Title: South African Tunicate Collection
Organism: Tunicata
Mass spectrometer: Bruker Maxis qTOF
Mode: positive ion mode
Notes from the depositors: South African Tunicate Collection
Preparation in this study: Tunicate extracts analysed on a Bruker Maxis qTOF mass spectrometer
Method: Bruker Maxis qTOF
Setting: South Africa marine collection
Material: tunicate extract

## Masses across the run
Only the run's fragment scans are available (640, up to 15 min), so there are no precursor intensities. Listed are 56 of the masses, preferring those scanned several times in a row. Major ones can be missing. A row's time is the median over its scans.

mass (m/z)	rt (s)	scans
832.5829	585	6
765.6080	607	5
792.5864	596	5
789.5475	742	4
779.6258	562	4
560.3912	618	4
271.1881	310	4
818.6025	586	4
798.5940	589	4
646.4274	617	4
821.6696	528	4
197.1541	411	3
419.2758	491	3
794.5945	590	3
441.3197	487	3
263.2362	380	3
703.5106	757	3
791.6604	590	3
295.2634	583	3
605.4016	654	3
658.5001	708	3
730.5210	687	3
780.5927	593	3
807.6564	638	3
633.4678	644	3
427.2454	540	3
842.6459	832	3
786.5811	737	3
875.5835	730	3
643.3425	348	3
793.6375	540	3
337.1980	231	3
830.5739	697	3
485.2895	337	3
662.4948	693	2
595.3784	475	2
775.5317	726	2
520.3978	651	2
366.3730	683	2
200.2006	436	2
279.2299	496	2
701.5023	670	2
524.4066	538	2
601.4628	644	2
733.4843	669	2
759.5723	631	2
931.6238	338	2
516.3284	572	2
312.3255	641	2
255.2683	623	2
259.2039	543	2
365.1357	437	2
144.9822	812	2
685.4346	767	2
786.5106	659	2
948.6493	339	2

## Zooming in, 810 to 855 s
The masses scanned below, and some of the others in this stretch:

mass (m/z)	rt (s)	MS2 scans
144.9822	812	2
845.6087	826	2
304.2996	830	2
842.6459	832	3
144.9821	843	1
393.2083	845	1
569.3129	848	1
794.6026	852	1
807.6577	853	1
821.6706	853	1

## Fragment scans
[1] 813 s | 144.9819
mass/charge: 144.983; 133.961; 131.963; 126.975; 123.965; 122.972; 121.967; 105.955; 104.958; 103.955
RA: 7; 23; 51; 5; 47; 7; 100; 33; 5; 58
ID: Likely inorganic or metal-containing ion. (p = 0.80)

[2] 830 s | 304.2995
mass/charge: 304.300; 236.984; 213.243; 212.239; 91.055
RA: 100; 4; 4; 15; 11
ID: Composition C21H38N+; not identified further. (p = 1.00).
Annotated peaks: 304.300 C21H38N+ precursor | 212.239 C14H30N+ (C7H8 lost) | 91.055 C7H7+

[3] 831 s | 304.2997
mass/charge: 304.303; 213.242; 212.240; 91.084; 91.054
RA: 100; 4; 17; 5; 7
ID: Composition C21H38N+; not identified further. A better scan would help confirm this.

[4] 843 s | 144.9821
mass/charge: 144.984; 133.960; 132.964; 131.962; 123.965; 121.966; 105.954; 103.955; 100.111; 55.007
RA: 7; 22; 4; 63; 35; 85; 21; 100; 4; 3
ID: Likely inorganic or metal-containing ion. (p = 0.80)

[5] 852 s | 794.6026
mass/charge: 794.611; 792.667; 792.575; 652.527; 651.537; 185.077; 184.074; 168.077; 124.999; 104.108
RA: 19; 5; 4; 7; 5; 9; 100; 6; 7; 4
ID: Ion C46H85NO7P+, likely [M+H]+ of C46H84NO7P; structure open. (p = 0.98). Likely class: Glycerophospholipids.
Annotated peaks: 794.611 C46H85NO7P+ precursor | 652.527 C35H75NO7P+ (C11H10 lost) | 184.074 C5H15NO4P+

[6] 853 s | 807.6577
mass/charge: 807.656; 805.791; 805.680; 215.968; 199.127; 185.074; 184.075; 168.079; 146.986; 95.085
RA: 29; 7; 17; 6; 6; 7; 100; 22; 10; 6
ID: Composition C44H92N2O8P+; not identified further. (p = 0.95).
Annotated peaks: 807.656 C44H92N2O8P+ precursor | 168.079 C5H15NO3P+ | 95.085 C7H11+

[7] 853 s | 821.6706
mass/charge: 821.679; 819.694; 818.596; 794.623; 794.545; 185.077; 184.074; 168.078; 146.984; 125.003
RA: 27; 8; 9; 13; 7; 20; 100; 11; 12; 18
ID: Ion C45H94N2O8P+, likely [M+H]+ of C45H93N2O8P; structure open. A better scan would help confirm this. (p = 0.87).
Annotated peaks: 821.679 C45H94N2O8P+ precursor | 184.074 C5H15NO4P+ | 168.078 C5H15NO3P+ | 146.984 C4H4O4P+

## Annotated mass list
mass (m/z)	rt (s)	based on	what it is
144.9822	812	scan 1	probably an inorganic or metal-containing ion
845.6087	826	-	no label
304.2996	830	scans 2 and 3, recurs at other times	C21H38N+ (perhaps background, or a peak's tail)
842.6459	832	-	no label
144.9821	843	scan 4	probably an inorganic or metal-containing ion
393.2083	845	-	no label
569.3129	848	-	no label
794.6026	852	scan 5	probably C46H84NO7P [M+H]+
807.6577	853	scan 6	C44H92N2O8P+
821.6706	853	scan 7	probably C45H93N2O8P [M+H]+